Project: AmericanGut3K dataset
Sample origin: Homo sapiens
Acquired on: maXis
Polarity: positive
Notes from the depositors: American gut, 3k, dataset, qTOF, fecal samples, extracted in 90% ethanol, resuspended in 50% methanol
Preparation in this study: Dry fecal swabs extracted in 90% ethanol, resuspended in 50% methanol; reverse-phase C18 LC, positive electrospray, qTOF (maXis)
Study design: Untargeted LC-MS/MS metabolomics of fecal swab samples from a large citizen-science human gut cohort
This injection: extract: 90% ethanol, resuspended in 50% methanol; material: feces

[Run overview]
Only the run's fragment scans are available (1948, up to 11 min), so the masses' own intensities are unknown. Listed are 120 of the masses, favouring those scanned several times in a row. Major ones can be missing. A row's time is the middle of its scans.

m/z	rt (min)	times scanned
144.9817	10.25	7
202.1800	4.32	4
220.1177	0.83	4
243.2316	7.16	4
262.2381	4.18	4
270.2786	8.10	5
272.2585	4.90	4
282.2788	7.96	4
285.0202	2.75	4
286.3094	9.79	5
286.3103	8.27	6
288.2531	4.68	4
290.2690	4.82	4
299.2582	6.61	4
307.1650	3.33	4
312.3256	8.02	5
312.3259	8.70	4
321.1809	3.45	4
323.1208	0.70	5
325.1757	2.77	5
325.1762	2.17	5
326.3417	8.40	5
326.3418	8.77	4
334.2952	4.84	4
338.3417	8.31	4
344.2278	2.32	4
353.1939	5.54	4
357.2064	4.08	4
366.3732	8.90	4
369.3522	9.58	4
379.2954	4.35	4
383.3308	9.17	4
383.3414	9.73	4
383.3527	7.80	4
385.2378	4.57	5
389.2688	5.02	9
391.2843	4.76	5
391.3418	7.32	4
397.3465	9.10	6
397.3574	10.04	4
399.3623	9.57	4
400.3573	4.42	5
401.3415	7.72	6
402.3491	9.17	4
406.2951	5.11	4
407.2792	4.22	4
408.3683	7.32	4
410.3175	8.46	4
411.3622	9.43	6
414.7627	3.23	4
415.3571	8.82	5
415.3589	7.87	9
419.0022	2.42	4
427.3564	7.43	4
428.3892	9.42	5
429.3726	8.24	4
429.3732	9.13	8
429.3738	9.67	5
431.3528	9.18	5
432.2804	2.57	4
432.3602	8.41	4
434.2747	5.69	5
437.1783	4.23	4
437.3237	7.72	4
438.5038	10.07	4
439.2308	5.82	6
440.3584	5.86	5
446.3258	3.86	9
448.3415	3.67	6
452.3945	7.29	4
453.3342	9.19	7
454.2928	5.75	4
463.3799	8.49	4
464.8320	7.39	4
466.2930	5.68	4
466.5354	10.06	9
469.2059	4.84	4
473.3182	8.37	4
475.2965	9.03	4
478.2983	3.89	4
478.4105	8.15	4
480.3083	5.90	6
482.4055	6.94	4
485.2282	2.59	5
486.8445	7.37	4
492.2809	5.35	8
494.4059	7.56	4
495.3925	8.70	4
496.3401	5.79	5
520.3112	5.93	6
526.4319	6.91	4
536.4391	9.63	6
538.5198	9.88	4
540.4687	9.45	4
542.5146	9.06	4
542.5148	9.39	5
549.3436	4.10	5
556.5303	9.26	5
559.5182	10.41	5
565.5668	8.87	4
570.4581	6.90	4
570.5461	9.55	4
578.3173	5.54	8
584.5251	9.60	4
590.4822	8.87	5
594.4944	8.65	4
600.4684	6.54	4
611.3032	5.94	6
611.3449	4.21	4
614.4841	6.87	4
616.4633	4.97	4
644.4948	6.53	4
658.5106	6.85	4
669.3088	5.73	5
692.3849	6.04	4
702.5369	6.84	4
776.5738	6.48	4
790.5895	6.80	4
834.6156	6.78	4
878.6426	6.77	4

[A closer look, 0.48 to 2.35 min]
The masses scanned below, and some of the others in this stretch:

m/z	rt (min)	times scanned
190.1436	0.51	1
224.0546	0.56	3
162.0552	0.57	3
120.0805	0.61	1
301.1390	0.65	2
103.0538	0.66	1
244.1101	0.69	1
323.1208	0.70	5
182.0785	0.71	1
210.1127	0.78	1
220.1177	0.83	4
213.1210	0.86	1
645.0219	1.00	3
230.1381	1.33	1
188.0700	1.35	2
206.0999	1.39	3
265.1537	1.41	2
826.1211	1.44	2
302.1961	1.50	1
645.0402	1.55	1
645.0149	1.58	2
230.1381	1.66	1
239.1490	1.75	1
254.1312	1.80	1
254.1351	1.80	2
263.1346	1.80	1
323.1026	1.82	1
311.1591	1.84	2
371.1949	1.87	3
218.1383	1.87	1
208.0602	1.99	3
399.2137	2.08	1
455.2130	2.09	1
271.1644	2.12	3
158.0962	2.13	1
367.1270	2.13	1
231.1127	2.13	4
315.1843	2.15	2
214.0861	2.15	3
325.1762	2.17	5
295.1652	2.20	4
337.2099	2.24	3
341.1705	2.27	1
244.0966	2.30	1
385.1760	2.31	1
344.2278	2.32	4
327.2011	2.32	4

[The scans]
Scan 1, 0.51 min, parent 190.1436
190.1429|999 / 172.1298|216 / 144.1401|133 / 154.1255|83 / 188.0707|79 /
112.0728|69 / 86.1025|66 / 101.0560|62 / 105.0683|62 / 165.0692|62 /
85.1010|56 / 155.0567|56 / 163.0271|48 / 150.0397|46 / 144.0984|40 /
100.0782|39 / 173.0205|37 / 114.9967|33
Composition C9H20NO3+; not identified further.

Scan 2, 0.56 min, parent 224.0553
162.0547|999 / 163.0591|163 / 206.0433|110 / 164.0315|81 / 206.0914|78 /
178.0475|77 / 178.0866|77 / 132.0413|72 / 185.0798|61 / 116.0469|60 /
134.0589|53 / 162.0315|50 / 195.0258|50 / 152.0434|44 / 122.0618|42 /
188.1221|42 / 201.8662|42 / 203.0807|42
C10H10NO5+; most likely C10H9NO5 as [M+H]+. No structure assigned.
Annotated peaks: 134.0589 C8H8NO+; 162.0547 C9H8NO2+; 206.0433 C10H8NO4+
Ranked candidates for C10H9NO5 [M+H]+: 3,6,7-trihydroxy-4H-isoquinoline-3-carboxylic acid, O=C(O)C1(O)Cc2cc(O)c(O)cc2C=N1, p=0.06; O=C(O)CC12OC1(O)Nc1cccc(O)c12 (in silico), p=0.04; not listed, p=0.90

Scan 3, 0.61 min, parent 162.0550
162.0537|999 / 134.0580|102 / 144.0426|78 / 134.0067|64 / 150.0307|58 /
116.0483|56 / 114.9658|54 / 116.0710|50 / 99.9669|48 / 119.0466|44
C9H8NO2+; most likely C9H7NO2 as [M+H]+. No structure assigned.

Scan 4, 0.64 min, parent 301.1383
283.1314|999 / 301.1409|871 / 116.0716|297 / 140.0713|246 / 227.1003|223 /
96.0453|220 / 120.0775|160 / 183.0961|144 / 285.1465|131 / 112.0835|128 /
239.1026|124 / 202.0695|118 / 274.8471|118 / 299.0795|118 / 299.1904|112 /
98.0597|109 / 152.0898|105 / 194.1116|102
Mass differences fit C8H13NO5 to 98.0597. By mass alone: 140.0713 C7H10NO2+.

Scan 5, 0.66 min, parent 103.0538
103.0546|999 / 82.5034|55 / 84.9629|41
Tentative composition C8H7+. Possibly formed in the source.

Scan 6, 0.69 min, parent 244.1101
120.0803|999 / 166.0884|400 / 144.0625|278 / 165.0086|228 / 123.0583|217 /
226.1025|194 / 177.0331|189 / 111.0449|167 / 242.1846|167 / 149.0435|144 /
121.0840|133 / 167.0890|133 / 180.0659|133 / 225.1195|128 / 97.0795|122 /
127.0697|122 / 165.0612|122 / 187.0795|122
Formula candidates: C10H18N3O2S+ 0.17. By mass alone: 120.0803 C8H10N+.

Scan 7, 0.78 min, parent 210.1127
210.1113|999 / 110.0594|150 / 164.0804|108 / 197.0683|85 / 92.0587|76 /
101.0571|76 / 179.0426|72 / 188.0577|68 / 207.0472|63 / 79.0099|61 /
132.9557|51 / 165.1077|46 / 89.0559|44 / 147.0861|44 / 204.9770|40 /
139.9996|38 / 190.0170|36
Tentative composition C11H16NO3+.

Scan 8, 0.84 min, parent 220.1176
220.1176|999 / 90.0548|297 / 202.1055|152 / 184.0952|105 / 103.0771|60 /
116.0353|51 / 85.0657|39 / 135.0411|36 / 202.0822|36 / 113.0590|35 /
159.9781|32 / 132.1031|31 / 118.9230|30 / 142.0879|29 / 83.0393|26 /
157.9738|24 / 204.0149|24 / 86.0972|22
Composition C9H18NO5+; not identified further. This scan alone may not settle the call.

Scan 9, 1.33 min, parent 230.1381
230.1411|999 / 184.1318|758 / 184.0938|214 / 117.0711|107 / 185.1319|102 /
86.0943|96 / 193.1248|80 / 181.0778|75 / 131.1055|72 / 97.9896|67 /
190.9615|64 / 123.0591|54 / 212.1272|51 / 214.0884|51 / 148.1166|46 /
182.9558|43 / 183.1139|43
Formula candidates: C11H20NO4+ 0.68. The first would be C11H19NO4 as [M+H]+. If C11H20NO4+: fragments: 212.1272 C11H18NO3+, 184.1318 C10H18NO2+, 131.1055 C7H15O2+. Mass differences fit CH2O2 to 184.1318.

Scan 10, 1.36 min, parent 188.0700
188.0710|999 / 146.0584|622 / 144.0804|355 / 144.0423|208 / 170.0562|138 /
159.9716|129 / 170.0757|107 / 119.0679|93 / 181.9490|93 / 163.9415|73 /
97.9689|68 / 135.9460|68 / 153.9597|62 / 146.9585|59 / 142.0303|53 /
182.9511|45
Composition C11H10NO2+; not identified further.

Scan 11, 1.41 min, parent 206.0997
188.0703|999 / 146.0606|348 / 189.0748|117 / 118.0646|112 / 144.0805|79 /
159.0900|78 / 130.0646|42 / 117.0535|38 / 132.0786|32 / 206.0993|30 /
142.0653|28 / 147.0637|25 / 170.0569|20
By mass alone: 144.0805 C10H10N+, 118.0646 C8H8N+.

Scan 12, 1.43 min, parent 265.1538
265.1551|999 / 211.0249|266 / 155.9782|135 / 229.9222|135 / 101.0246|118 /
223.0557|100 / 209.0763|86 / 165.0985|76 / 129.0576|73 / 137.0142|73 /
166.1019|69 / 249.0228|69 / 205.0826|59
Tentative composition C14H21N2O3+. This scan alone may not settle the call.

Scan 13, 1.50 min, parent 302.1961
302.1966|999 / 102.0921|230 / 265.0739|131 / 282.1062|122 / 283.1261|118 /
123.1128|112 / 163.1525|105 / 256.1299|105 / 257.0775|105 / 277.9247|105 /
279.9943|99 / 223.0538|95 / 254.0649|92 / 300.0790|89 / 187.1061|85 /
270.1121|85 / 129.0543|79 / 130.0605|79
Tentative composition C15H28NO5+.

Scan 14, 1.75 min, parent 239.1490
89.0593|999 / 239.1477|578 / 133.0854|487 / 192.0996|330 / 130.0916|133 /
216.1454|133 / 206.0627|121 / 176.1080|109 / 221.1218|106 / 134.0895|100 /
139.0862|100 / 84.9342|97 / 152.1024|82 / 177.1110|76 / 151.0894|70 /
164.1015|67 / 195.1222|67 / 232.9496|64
[M+H]+ of C10H22O6; best candidate, uncertain: pentaethylene glycol, OCCOCCOCCOCCOCCO.
Annotated peaks: 89.0593 C4H9O2+; 133.0854 C6H13O3+; 177.1110 C8H17O4+; 195.1222 C8H19O5+; 239.1477 C10H23O6+ precursor
Ranked candidates for C10H22O6 [M+H]+: pentaethylene glycol, OCCOCCOCCOCCOCCO, p=0.56; not listed, p=0.44

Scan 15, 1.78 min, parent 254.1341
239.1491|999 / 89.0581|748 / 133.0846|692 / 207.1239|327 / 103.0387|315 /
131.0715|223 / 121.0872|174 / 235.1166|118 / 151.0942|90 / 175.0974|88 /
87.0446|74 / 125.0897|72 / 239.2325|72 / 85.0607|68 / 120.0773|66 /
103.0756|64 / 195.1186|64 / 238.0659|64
By mass alone: 103.0387 C4H7O3+, 87.0446 C4H7O2+.

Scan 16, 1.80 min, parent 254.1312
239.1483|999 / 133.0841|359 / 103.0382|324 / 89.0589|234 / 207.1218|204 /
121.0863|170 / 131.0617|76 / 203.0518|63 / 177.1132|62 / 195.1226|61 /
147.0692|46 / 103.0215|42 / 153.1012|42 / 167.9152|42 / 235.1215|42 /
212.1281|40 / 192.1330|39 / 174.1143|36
No annotation.

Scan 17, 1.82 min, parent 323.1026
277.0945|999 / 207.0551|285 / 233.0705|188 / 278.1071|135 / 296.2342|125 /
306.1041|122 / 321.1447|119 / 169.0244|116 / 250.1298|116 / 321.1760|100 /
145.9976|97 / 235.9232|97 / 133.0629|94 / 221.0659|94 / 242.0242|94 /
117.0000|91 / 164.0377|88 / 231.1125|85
Tentative composition C18H15N2O4+. This scan alone may not settle the call.

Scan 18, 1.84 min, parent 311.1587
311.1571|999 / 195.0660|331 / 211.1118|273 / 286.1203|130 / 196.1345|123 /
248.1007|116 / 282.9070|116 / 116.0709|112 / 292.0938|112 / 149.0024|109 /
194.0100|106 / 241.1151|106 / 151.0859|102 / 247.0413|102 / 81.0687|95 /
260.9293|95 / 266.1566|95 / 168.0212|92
By mass alone: 116.0709 C5H10NO2+.

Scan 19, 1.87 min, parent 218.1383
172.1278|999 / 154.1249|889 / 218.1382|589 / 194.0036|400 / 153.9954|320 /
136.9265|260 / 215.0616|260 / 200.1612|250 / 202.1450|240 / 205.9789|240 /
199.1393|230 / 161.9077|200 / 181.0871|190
Composition C10H20NO4+; not identified further.

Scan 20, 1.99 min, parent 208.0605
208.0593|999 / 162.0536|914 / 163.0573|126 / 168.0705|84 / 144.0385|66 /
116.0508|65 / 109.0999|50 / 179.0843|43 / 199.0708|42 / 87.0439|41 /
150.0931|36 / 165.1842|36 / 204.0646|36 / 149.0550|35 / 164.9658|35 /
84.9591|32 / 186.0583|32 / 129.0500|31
C10H10NO4+; most likely C10H9NO4 as [M+H]+. No structure assigned. This scan alone may not settle the call.
Annotated peaks: 87.0439 C4H7O2+; 162.0536 C9H8NO2+; 208.0593 C10H10NO4+ precursor
Ranked candidates for C10H9NO4 [M+H]+: 2-(7-hydroxy-2-oxo-1,3-dihydroindol-3-yl)acetic acid, O=C(O)CC1C(=O)Nc2c(O)cccc21, p=0.12; 2-(6-hydroxy-2-oxo-1,3-dihydroindol-3-yl)acetic acid, O=C(O)CC1C(=O)Nc2cc(O)ccc21, p=0.04; 2-(5-hydroxy-2-oxo-1,3-dihydroindol-3-yl)acetic acid, O=C(O)CC1C(=O)Nc2ccc(O)cc21 (in silico), p=0.03; not listed, p=0.81

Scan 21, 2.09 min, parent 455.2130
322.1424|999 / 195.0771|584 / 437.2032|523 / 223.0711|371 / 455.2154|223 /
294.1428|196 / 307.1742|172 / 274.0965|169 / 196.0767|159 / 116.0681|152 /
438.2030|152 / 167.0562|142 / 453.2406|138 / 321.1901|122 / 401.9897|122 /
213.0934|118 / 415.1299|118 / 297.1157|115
Mass differences fit H2O to 437.2032.

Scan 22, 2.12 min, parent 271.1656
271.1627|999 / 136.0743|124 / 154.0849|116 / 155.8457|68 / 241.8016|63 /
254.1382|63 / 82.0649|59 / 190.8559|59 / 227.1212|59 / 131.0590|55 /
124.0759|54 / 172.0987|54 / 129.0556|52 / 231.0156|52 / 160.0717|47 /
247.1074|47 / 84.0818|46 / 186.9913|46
Mass differences fit NH3 to 254.1382. By mass alone: 124.0759 C7H10NO+, 82.0649 C5H8N+.

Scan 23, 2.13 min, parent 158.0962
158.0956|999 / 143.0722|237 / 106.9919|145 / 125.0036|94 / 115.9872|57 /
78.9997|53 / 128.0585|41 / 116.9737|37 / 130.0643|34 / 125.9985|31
Composition C11H12N+; not identified further. This scan alone may not settle the call.

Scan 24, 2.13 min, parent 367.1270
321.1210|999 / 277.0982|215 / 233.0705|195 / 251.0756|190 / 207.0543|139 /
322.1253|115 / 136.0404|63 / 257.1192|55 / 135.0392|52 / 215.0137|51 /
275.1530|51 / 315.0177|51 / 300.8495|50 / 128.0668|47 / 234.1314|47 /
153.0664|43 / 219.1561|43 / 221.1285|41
Tentative composition C20H19N2O5+. This scan alone may not settle the call.
Annotated peaks: 135.0392 C3H7N2O4+; 153.0664 C7H9N2O2+; 207.0543 C13H7N2O+; 233.0705 C15H9N2O+; 277.0982 C17H13N2O2+; 321.1210 C19H17N2O3+

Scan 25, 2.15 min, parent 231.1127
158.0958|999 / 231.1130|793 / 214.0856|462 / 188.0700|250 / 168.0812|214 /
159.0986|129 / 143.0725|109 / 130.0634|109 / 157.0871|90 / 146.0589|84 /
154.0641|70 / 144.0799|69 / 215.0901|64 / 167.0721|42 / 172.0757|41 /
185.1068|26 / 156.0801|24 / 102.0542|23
[M+H]+ of Tetrahydroharman-3-carboxylic acid (C13H14N2O2); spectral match. CC1NC(C(=O)O)Cc2c1[nH]c1ccccc21.
Annotated peaks: 102.0542 C4H8NO2+; 143.0725 C10H9N+•; 144.0799 C10H10N+; 146.0589 C9H8NO+; 154.0641 C11H8N+; 158.0958 C11H12N+; 168.0812 C12H10N+; 188.0700 C11H10NO2+; 214.0856 C13H12NO2+; 231.1130 C13H15N2O2+ precursor

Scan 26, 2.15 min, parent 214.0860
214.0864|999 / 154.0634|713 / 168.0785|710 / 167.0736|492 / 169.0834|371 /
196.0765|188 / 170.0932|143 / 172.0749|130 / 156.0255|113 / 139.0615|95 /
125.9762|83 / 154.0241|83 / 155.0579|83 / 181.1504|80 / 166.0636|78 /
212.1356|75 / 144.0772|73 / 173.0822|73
Appears at about the same time as scan 25, and the two masses fit one molecule, C13H14N2O2, as [M+H]+ there and [M+H-NH3]+ here. That would make the ion C13H12NO2+.

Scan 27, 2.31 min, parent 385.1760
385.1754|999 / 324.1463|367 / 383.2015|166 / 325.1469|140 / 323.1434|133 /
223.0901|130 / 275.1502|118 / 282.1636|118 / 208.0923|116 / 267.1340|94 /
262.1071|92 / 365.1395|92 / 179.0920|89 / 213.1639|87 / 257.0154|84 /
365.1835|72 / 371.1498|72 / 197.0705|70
Tentative composition C21H25N2O5+.

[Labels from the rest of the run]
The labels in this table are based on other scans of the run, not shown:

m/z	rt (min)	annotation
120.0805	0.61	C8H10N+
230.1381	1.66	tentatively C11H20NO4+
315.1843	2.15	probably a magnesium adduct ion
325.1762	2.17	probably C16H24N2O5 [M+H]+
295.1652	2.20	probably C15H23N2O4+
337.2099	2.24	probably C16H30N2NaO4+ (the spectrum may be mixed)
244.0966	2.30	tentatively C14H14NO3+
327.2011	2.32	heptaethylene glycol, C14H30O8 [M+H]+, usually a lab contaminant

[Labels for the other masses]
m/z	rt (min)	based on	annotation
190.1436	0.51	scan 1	probably C9H20NO3+
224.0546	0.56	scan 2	probably C10H9NO5 [M+H]+
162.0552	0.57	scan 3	probably C9H7NO2 [M+H]+
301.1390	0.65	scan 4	no label
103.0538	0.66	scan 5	tentatively C8H7+
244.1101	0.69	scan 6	no label
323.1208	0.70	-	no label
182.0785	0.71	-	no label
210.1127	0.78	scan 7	tentatively C11H16NO3+
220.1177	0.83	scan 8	probably C9H18NO5+
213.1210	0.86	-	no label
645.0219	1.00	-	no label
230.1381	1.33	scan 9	no label
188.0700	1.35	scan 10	probably C11H10NO2+
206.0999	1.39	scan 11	no label
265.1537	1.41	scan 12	tentatively C14H21N2O3+
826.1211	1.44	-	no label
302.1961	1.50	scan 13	tentatively C15H28NO5+
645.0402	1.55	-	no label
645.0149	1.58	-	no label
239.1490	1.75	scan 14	tentatively pentaethylene glycol, C10H22O6 [M+H]+, usually a lab contaminant
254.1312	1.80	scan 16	no label
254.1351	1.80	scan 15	no label
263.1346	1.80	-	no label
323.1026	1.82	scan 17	tentatively C18H15N2O4+
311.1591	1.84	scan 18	no label
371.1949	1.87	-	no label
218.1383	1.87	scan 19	probably C10H20NO4+
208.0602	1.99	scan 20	probably C10H9NO4 [M+H]+
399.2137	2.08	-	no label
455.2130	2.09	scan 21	no label
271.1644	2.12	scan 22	no label
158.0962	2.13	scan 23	probably C11H12N+
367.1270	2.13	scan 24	tentatively C20H19N2O5+
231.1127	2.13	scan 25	putatively Tetrahydroharman-3-carboxylic acid, C13H14N2O2 [M+H]+
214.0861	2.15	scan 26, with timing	probably [M+H-NH3]+ of the molecule that gives 231.1127 (putatively Tetrahydroharman-3-carboxylic acid)
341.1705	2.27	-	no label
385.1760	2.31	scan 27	tentatively C21H25N2O5+
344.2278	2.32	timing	probably [M+NH4]+ of the molecule that gives 327.2011 (heptaethylene glycol), usually a lab contaminant

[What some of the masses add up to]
- At 2.13 min, 2 masses probably come from one molecule, putatively Tetrahydroharman-3-carboxylic acid (C13H14N2O2): 231.1127 [M+H]+ and 214.0861 [M+H-NH3]+.
- At 2.32 min, 2 masses probably come from one molecule, heptaethylene glycol (C14H30O8), usually a lab contaminant: 327.2011 [M+H]+ and 344.2278 [M+NH4]+.